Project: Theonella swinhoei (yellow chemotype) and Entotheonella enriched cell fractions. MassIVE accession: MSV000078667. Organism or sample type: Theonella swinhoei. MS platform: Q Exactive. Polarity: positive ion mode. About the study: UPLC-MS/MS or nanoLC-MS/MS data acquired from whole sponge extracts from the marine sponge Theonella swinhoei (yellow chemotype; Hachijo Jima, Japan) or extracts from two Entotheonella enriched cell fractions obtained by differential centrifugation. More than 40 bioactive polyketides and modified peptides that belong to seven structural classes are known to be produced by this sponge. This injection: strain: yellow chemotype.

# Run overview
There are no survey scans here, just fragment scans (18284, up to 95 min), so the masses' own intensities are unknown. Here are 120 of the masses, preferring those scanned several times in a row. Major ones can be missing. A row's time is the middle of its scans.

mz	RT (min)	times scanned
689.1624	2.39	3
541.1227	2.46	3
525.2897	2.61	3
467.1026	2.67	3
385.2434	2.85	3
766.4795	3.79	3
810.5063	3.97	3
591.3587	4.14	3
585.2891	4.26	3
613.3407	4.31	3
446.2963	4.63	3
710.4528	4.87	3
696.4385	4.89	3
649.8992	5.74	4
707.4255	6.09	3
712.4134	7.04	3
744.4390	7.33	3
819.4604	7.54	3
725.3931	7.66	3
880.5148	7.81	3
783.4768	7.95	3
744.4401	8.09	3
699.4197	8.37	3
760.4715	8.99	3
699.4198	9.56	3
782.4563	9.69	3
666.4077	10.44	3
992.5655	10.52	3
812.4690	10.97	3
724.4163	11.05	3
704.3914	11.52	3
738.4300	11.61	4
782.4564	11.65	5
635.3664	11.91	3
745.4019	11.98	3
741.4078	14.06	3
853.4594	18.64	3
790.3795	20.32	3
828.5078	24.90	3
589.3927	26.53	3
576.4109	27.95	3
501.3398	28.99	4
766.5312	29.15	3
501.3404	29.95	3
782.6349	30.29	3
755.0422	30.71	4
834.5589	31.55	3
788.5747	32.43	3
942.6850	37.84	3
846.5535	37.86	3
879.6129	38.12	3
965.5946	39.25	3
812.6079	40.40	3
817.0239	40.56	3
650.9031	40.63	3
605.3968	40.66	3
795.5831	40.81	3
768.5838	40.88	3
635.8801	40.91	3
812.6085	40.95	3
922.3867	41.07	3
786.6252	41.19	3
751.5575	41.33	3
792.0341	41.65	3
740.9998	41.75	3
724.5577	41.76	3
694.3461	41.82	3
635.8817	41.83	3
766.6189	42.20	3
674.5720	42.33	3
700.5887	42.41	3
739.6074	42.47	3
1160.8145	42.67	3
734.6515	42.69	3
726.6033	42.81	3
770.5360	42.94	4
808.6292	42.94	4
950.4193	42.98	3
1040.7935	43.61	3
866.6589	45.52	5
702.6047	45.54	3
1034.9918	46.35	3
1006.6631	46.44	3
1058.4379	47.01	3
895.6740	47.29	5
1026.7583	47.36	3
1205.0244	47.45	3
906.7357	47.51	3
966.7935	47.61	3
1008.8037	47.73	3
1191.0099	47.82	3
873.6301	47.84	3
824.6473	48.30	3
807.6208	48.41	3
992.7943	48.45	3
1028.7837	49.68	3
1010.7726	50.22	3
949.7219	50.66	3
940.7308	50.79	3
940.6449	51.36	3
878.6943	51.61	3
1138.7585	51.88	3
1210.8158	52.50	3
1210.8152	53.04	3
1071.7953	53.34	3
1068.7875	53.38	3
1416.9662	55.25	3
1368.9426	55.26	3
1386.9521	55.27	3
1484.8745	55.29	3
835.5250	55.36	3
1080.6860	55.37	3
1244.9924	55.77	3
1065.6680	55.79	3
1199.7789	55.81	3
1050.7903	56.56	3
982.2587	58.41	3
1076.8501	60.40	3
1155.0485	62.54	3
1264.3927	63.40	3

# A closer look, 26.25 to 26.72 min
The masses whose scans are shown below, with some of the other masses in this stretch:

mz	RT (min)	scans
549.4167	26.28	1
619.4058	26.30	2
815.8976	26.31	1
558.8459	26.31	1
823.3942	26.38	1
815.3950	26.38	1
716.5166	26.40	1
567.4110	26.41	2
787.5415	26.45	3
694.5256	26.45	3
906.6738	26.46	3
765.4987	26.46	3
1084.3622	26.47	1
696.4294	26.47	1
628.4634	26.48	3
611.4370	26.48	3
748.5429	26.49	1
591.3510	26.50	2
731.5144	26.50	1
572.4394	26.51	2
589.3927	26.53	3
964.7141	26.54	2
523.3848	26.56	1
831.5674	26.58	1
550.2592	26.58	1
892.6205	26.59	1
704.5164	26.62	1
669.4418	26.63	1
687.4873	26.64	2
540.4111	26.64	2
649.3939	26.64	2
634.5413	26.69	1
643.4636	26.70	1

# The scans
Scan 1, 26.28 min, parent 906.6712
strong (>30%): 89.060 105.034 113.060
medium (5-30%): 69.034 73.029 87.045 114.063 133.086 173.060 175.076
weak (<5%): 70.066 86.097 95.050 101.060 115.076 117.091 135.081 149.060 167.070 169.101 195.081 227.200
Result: Fragments with one fitting formula: 89.060 C4H9O2+, 87.045 C4H7O2+, 73.029 C3H5O2+. Formula: undetermined. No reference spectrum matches.

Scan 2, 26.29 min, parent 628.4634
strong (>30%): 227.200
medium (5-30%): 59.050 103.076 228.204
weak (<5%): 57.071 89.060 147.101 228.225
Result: C31H66NO11+; most likely C31H62O11 as [M+NH4]+. No structure assigned. (p = 0.97).
Assigned peaks:
- m/z 59.050 C3H7O+
- m/z 103.076 C5H11O2+
- m/z 227.200 C14H27O2+
Candidates for C31H62O11 [M+NH4]+, with the chance of each:
- CCCCCCCCCCCC(=O)OCCOCCOCCOCCOCCOCCOCCOCCOCCOC: 0.59
- not listed: 0.41

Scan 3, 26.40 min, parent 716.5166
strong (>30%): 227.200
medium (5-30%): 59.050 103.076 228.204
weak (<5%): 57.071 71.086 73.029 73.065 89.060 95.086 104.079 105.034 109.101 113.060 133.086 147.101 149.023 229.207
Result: [M+NH4]+ of C35H70O13; a weak lead is CCCCCCCCCCCC(=O)OCCOCCOCCOCCOCCOCCOCCOCCOCCOCCOCCOC or something close to it. (p = 0.64).
Assigned peaks:
- m/z 59.050 C3H7O+
- m/z 89.060 C4H9O2+
- m/z 103.076 C5H11O2+
- m/z 227.200 C14H27O2+

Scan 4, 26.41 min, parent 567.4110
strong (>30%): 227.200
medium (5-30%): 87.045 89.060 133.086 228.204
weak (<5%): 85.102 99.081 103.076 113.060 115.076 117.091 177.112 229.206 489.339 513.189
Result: Ion formula probably C29H59O10+. (p = 0.58).
Assigned peaks:
- m/z 87.045 C4H7O2+
- m/z 89.060 C4H9O2+
- m/z 227.200 C14H27O2+
Candidates for C29H58O10 [M+H]+, with the chance of each:
- CCCCCCCCCCCC(=O)OCCOCCOCCOCCOCCOCCOCCOCCOC: 0.32
- not listed: 0.68

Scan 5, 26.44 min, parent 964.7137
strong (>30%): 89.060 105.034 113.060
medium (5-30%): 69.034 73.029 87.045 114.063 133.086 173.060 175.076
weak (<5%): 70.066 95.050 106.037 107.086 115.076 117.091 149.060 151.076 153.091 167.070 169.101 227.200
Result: Fragments with one fitting formula: 89.060 C4H9O2+, 87.045 C4H7O2+, 73.029 C3H5O2+. Formula: undetermined. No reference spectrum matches.

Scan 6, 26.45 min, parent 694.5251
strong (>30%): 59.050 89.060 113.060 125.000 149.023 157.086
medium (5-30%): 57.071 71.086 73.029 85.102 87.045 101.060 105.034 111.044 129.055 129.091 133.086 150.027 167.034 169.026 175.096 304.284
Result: Fragments with one fitting formula: 89.060 C4H9O2+, 87.045 C4H7O2+, 85.102 C6H13+, 73.029 C3H5O2+, 71.086 C5H11+, 59.050 C3H7O+, 57.071 C4H9+. Formula: undetermined. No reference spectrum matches.

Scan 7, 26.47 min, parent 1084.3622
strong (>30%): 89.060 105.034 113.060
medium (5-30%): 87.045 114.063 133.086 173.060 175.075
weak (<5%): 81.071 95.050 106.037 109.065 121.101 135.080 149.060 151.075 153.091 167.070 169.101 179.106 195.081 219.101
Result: Fragments with one fitting formula: 89.060 C4H9O2+, 87.045 C4H7O2+. Formula: undetermined. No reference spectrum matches.

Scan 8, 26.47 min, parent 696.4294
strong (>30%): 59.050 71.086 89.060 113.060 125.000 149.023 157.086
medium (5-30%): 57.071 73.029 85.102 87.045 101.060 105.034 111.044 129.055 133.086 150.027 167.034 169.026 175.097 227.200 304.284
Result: Fragments with one fitting formula: 89.060 C4H9O2+, 87.045 C4H7O2+, 85.102 C6H13+, 73.029 C3H5O2+, 71.086 C5H11+, 59.050 C3H7O+, 57.071 C4H9+. Formula: undetermined. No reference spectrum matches.

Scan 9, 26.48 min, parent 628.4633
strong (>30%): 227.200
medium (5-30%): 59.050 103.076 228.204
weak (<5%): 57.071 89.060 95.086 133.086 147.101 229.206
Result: C31H66NO11+; most likely C31H62O11 as [M+NH4]+. No structure assigned. (p = 0.97).
Assigned peaks:
- m/z 59.050 C3H7O+
- m/z 103.076 C5H11O2+
- m/z 227.200 C14H27O2+
Candidates for C31H62O11 [M+NH4]+, with the chance of each:
- CCCCCCCCCCCC(=O)OCCOCCOCCOCCOCCOCCOCCOCCOCCOC: 0.59
- not listed: 0.41

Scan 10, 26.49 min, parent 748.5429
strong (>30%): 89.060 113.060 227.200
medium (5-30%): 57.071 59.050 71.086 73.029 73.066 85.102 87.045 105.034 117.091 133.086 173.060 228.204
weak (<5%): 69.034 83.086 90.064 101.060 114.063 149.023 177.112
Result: C36H78NO14+; most likely C36H74O14 as [M+NH4]+. No structure assigned. (p = 0.71).
Assigned peaks:
- m/z 57.071 C4H9+
- m/z 59.050 C3H7O+
- m/z 69.034 C4H5O+
- m/z 71.086 C5H11+
- m/z 73.029 C3H5O2+
- m/z 73.066 C4H9O+
- m/z 85.102 C6H13+
- m/z 87.045 C4H7O2+
- m/z 89.060 C4H9O2+
- m/z 105.034 C7H5O+
- m/z 113.060 C6H9O2+
- m/z 117.091 C6H13O2+
- m/z 227.200 C14H27O2+
Candidates for C36H74O14 [M+NH4]+, with the chance of each:
- CCCCCCCCCCOCCOCCOCCOCCOCCOCCOCCOCCOCCOCCOCCOCCOCCO: 0.16
- not listed: 0.84

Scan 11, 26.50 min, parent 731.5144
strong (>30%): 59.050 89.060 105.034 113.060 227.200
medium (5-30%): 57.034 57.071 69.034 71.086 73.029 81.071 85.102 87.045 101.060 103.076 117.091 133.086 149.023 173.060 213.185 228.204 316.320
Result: Fragments with one fitting formula: 89.060 C4H9O2+, 87.045 C4H7O2+, 85.102 C6H13+, 81.071 C6H9+, 73.029 C3H5O2+, 71.086 C5H11+, 59.050 C3H7O+, 57.071 C4H9+, 57.034 C3H5O+. Formula: undetermined. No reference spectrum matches.

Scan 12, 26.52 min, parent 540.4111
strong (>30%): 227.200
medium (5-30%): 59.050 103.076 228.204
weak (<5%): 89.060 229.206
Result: [M+NH4]+ of C27H54O9; a weak lead is CCCCCCCCCCCC(=O)OCCOCCOCCOCCOCCOCCOCCOC or something close to it. (p = 0.52). Class: Fatty Acyls.
Assigned peaks:
- m/z 59.050 C3H7O+
- m/z 103.076 C5H11O2+
- m/z 227.200 C14H27O2+
Candidates for C27H54O9 [M+NH4]+, with the chance of each:
- CCCCCCCCCCCC(=O)OCCOCCOCCOCCOCCOCCOCCOC: 0.41
- not listed: 0.59

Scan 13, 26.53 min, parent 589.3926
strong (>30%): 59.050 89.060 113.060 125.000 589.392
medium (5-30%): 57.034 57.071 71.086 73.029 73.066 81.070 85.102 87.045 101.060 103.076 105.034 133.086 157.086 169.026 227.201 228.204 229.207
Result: [M+Na]+ of C29H58O10; a weak lead is CCCCCCCCCCCC(=O)OCCOCCOCCOCCOCCOCCOCCOCCOC or something close to it. Another ion of the same compound would help confirm this. (p = 0.59).
Assigned peaks:
- m/z 57.034 C3H5O+
- m/z 57.071 C4H9+
- m/z 59.050 C3H7O+
- m/z 71.086 C5H11+
- m/z 73.029 C3H5O2+
- m/z 73.066 C4H9O+
- m/z 81.070 C6H9+
- m/z 85.102 C6H13+
- m/z 87.045 C4H7O2+
- m/z 89.060 C4H9O2+
- m/z 101.060 C5H9O2+
- m/z 103.076 C5H11O2+
- m/z 105.034 C7H5O+
- m/z 113.060 C6H9O2+
- m/z 157.086 C8H13O3+
- m/z 227.201 C14H27O2+
- m/z 589.392 C29H58NaO10+ (precursor)

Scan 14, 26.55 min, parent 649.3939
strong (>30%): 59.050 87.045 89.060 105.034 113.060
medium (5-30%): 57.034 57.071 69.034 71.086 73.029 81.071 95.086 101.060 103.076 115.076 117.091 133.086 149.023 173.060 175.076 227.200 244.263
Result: [M+K]+ of C31H62O11; a weak lead is CCCCCCCCCCCC(=O)OCCOCCOCCOCCOCCOCCOCCOCCOCCOC or something close to it. Another ion of the same compound would help confirm this. (p = 0.50).
Assigned peaks:
- m/z 57.034 C3H5O+
- m/z 57.071 C4H9+
- m/z 59.050 C3H7O+
- m/z 69.034 C4H5O+
- m/z 71.086 C5H11+
- m/z 73.029 C3H5O2+
- m/z 81.071 C6H9+
- m/z 87.045 C4H7O2+
- m/z 89.060 C4H9O2+
- m/z 95.086 C7H11+
- m/z 101.060 C5H9O2+
- m/z 103.076 C5H11O2+
- m/z 105.034 C7H5O+
- m/z 113.060 C6H9O2+
- m/z 115.076 C6H11O2+
- m/z 117.091 C6H13O2+
- m/z 175.076 C11H11O2+
- m/z 227.200 C14H27O2+

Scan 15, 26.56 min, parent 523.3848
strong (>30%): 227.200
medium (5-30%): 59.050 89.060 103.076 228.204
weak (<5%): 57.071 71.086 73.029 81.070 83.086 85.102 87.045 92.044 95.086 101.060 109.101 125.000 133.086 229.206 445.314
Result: [M+H]+ of C27H54O9; a weak lead is CCCCCCCCCCCC(=O)OCCOCCOCCOCCOCCOCCOCCOC or something close to it. (p = 0.51).
Assigned peaks:
- m/z 59.050 C3H7O+
- m/z 89.060 C4H9O2+
- m/z 103.076 C5H11O2+
- m/z 227.200 C14H27O2+
- m/z 445.314 C24H45O7+
Candidates for C27H54O9 [M+H]+, with the chance of each:
- CCCCCCCCCCCC(=O)OCCOCCOCCOCCOCCOCCOCCOC: 0.39
- not listed: 0.61

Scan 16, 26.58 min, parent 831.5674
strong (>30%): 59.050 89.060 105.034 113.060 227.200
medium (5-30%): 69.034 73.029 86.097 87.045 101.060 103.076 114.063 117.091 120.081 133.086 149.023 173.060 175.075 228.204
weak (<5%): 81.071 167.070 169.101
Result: Fragments with one fitting formula: 89.060 C4H9O2+, 87.045 C4H7O2+, 86.097 C5H12N+, 73.029 C3H5O2+, 59.050 C3H7O+. Formula: undetermined. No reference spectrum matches.

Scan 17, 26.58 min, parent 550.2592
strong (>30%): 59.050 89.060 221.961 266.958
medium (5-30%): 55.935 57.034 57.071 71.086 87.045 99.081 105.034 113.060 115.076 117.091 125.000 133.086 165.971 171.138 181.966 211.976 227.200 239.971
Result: Fragments with one fitting formula: 89.060 C4H9O2+, 87.045 C4H7O2+, 71.086 C5H11+, 59.050 C3H7O+, 57.071 C4H9+, 57.034 C3H5O+. Formula: undetermined. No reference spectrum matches.

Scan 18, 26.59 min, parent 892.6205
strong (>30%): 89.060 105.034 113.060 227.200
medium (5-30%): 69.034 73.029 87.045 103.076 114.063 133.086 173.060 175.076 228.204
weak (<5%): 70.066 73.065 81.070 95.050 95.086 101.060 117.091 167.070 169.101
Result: [M+NH4]+ of C43H86O17; a weak lead is CCCCCCCCCCCC(=O)OCCOCCOCCOCCOCCOCCOCCOCCOCCOCCOCCOCCOCCOCCOCCOC or something close to it. (p = 0.58).
Assigned peaks:
- m/z 69.034 C4H5O+
- m/z 73.029 C3H5O2+
- m/z 87.045 C4H7O2+
- m/z 89.060 C4H9O2+
- m/z 103.076 C5H11O2+
- m/z 105.034 C7H5O+
- m/z 113.060 C6H9O2+
- m/z 175.076 C11H11O2+
- m/z 227.200 C14H27O2+

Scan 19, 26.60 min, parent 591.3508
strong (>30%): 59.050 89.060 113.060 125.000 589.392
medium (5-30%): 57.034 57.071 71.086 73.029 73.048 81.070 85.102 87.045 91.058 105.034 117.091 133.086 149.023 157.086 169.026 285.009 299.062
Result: Ion formula probably C26H56O12P+. (p = 0.69).
Assigned peaks:
- m/z 57.034 C3H5O+
- m/z 57.071 C4H9+
- m/z 59.050 C3H7O+
- m/z 71.086 C5H11+
- m/z 73.029 C3H5O2+
- m/z 81.070 C6H9+
- m/z 85.102 C6H13+
- m/z 87.045 C4H7O2+
- m/z 89.060 C4H9O2+
- m/z 105.034 C7H5O+
- m/z 113.060 C6H9O2+
- m/z 117.091 C6H13O2+
- m/z 125.000 C2H6O4P+
- m/z 157.086 C8H13O3+
- m/z 169.026 C4H10O5P+
Candidates for C26H55O12P [M+H]+, with the chance of each:
- CCCCCCCCCCOCCOCCOCCOCCOCCOCCOCCOCCOP(=O)(O)O (in silico): 0.17
- not listed: 0.83

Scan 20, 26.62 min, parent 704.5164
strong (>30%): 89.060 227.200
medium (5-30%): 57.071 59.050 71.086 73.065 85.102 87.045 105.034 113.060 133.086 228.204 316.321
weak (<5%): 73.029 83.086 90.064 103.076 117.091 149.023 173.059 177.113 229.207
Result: [M+NH4]+ of C34H70O13; a weak lead is CCCCCCCCCCOCCOCCOCCOCCOCCOCCOCCOCCOCCOCCOCCOCCO or something close to it. (p = 0.52). Class: Organooxygen compounds.
Assigned peaks:
- m/z 57.071 C4H9+
- m/z 59.050 C3H7O+
- m/z 71.086 C5H11+
- m/z 73.029 C3H5O2+
- m/z 73.065 C4H9O+
- m/z 85.102 C6H13+
- m/z 87.045 C4H7O2+
- m/z 89.060 C4H9O2+
- m/z 105.034 C7H5O+
- m/z 113.060 C6H9O2+
- m/z 117.091 C6H13O2+
- m/z 227.200 C14H27O2+
- m/z 316.321 C19H42NO2+

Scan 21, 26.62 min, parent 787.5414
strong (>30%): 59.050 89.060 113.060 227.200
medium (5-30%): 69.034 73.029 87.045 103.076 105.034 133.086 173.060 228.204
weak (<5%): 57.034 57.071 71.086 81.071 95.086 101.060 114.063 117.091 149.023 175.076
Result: [M+H]+ of C39H78O15; a weak lead is CCCCCCCCCCCC(=O)OCCOCCOCCOCCOCCOCCOCCOCCOCCOCCOCCOCCOCCOC or something close to it. (p = 0.50).
Assigned peaks:
- m/z 57.071 C4H9+
- m/z 59.050 C3H7O+
- m/z 69.034 C4H5O+
- m/z 73.029 C3H5O2+
- m/z 87.045 C4H7O2+
- m/z 89.060 C4H9O2+
- m/z 95.086 C7H11+
- m/z 103.076 C5H11O2+
- m/z 105.034 C7H5O+
- m/z 113.060 C6H9O2+
- m/z 227.200 C14H27O2+

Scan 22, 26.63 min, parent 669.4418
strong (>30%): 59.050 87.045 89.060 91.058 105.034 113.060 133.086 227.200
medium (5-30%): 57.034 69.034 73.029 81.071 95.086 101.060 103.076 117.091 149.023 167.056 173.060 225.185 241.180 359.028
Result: Fragments with one fitting formula: 89.060 C4H9O2+, 87.045 C4H7O2+, 81.071 C6H9+, 73.029 C3H5O2+, 59.050 C3H7O+, 57.034 C3H5O+. Formula candidates: C33H65O13+, score 0.10. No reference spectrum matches.

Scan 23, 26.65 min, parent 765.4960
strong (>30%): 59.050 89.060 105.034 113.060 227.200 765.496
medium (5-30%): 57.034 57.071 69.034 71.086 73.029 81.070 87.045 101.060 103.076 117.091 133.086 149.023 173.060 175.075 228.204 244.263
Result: [M+Na]+ of C37H74O14; a weak lead is CCCCCCCCCCCC(=O)OCCOCCOCCOCCOCCOCCOCCOCCOCCOCCOCCOCCOC or something close to it. (p = 0.61). Class: Fatty Acyls. Another ion of the same compound would help confirm this.
Assigned peaks:
- m/z 57.034 C3H5O+
- m/z 57.071 C4H9+
- m/z 59.050 C3H7O+
- m/z 69.034 C4H5O+
- m/z 71.086 C5H11+
- m/z 73.029 C3H5O2+
- m/z 81.070 C6H9+
- m/z 87.045 C4H7O2+
- m/z 89.060 C4H9O2+
- m/z 101.060 C5H9O2+
- m/z 103.076 C5H11O2+
- m/z 105.034 C7H5O+
- m/z 113.060 C6H9O2+
- m/z 117.091 C6H13O2+
- m/z 227.200 C14H27O2+
- m/z 765.496 C37H74NaO14+ (precursor)

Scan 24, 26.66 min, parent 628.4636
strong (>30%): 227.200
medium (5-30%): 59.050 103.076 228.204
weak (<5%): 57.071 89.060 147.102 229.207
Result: C31H66NO11+; most likely C31H62O11 as [M+NH4]+. No structure assigned. (p = 0.97).
Assigned peaks:
- m/z 59.050 C3H7O+
- m/z 103.076 C5H11O2+
- m/z 227.200 C14H27O2+
Candidates for C31H62O11 [M+NH4]+, with the chance of each:
- CCCCCCCCCCCC(=O)OCCOCCOCCOCCOCCOCCOCCOCCOCCOC: 0.59
- not listed: 0.41

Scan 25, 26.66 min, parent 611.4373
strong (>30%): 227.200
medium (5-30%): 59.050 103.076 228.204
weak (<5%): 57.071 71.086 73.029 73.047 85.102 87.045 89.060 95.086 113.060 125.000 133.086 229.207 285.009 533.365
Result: Likely CCCCCCCCCCCC(=O)OCCOCCOCCOCCOCCOCCOCCOCCOCCOC or a close isomer (C31H62O11, [M+H]+). (p = 0.71).
Assigned peaks:
- m/z 59.050 C3H7O+
- m/z 89.060 C4H9O2+
- m/z 103.076 C5H11O2+
- m/z 227.200 C14H27O2+

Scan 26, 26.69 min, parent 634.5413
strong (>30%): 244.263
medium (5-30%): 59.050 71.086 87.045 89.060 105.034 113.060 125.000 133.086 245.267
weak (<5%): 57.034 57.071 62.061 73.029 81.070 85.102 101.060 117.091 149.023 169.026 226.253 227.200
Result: Fragments with one fitting formula: 89.060 C4H9O2+, 87.045 C4H7O2+, 71.086 C5H11+, 59.050 C3H7O+. Formula: undetermined. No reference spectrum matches.

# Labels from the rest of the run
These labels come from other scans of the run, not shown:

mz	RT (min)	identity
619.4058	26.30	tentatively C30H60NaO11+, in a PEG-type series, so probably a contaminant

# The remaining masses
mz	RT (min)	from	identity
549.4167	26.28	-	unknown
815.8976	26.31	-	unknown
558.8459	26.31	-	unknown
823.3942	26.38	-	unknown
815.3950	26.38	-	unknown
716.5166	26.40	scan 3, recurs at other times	tentatively CCCCCCCCCCCC(=O)OCCOCCOCCOCCOCCOCCOCCOCCOCCOCCOCCOC or an isomer, C35H70O13 [M+NH4]+, usually a lab contaminant (perhaps background, or a peak's tail)
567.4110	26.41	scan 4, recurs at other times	tentatively C29H59O10+ (perhaps background, or a peak's tail)
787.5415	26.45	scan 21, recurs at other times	tentatively CCCCCCCCCCCC(=O)OCCOCCOCCOCCOCCOCCOCCOCCOCCOCCOCCOCCOCCOC or an isomer, C39H78O15 [M+H]+, usually a lab contaminant (perhaps background, or a peak's tail)
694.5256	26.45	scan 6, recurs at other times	unknown (perhaps background, or a peak's tail)
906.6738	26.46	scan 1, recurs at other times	unknown (perhaps background, or a peak's tail)
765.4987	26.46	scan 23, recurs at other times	tentatively CCCCCCCCCCCC(=O)OCCOCCOCCOCCOCCOCCOCCOCCOCCOCCOCCOCCOC or an isomer, C37H74O14 [M+Na]+, usually a lab contaminant (perhaps background, or a peak's tail)
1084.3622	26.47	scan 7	unknown
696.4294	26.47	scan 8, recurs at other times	unknown (perhaps background, or a peak's tail)
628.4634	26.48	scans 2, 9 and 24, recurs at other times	probably C31H62O11 [M+NH4]+ (perhaps background, or a peak's tail)
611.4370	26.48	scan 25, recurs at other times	likely CCCCCCCCCCCC(=O)OCCOCCOCCOCCOCCOCCOCCOCCOCCOC or an isomer, C31H62O11 [M+H]+, usually a lab contaminant (perhaps background, or a peak's tail)
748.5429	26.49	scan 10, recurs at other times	probably C36H74O14 [M+NH4]+ (perhaps background, or a peak's tail)
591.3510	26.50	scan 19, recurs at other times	tentatively C26H56O12P+ (perhaps background, or a peak's tail)
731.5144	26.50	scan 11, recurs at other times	unknown (perhaps background, or a peak's tail)
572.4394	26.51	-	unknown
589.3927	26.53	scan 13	tentatively CCCCCCCCCCCC(=O)OCCOCCOCCOCCOCCOCCOCCOCCOC or an isomer, C29H58O10 [M+Na]+, usually a lab contaminant
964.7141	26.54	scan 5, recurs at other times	unknown (perhaps background, or a peak's tail)
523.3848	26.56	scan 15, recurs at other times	tentatively CCCCCCCCCCCC(=O)OCCOCCOCCOCCOCCOCCOCCOC or an isomer, C27H54O9 [M+H]+, usually a lab contaminant (perhaps background, or a peak's tail)
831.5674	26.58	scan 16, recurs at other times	unknown (perhaps background, or a peak's tail)
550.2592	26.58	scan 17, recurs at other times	unknown (perhaps background, or a peak's tail)
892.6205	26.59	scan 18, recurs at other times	tentatively CCCCCCCCCCCC(=O)OCCOCCOCCOCCOCCOCCOCCOCCOCCOCCOCCOCCOCCOCCOCCOC or an isomer, C43H86O17 [M+NH4]+, usually a lab contaminant (perhaps background, or a peak's tail)
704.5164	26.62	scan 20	tentatively CCCCCCCCCCOCCOCCOCCOCCOCCOCCOCCOCCOCCOCCOCCOCCO or an isomer, C34H70O13 [M+NH4]+, usually a lab contaminant
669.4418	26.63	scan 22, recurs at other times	unknown (perhaps background, or a peak's tail)
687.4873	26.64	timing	probably [M+H]+ of the molecule that gives 704.5164 (C34H70O13), usually a lab contaminant
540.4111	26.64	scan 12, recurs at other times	tentatively CCCCCCCCCCCC(=O)OCCOCCOCCOCCOCCOCCOCCOC or an isomer, C27H54O9 [M+NH4]+, usually a lab contaminant (perhaps background, or a peak's tail)
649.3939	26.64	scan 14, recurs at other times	tentatively CCCCCCCCCCCC(=O)OCCOCCOCCOCCOCCOCCOCCOCCOCCOC or an isomer, C31H62O11 [M+K]+, usually a lab contaminant (perhaps background, or a peak's tail)
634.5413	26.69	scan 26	unknown
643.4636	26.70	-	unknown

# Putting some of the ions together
- At 26.62 min, 2 masses probably come from one molecule, tentatively CCCCCCCCCCOCCOCCOCCOCCOCCOCCOCCOCCOCCOCCOCCOCCO or an isomer (C34H70O13), usually a lab contaminant: 704.5164 [M+NH4]+ and 687.4873 [M+H]+.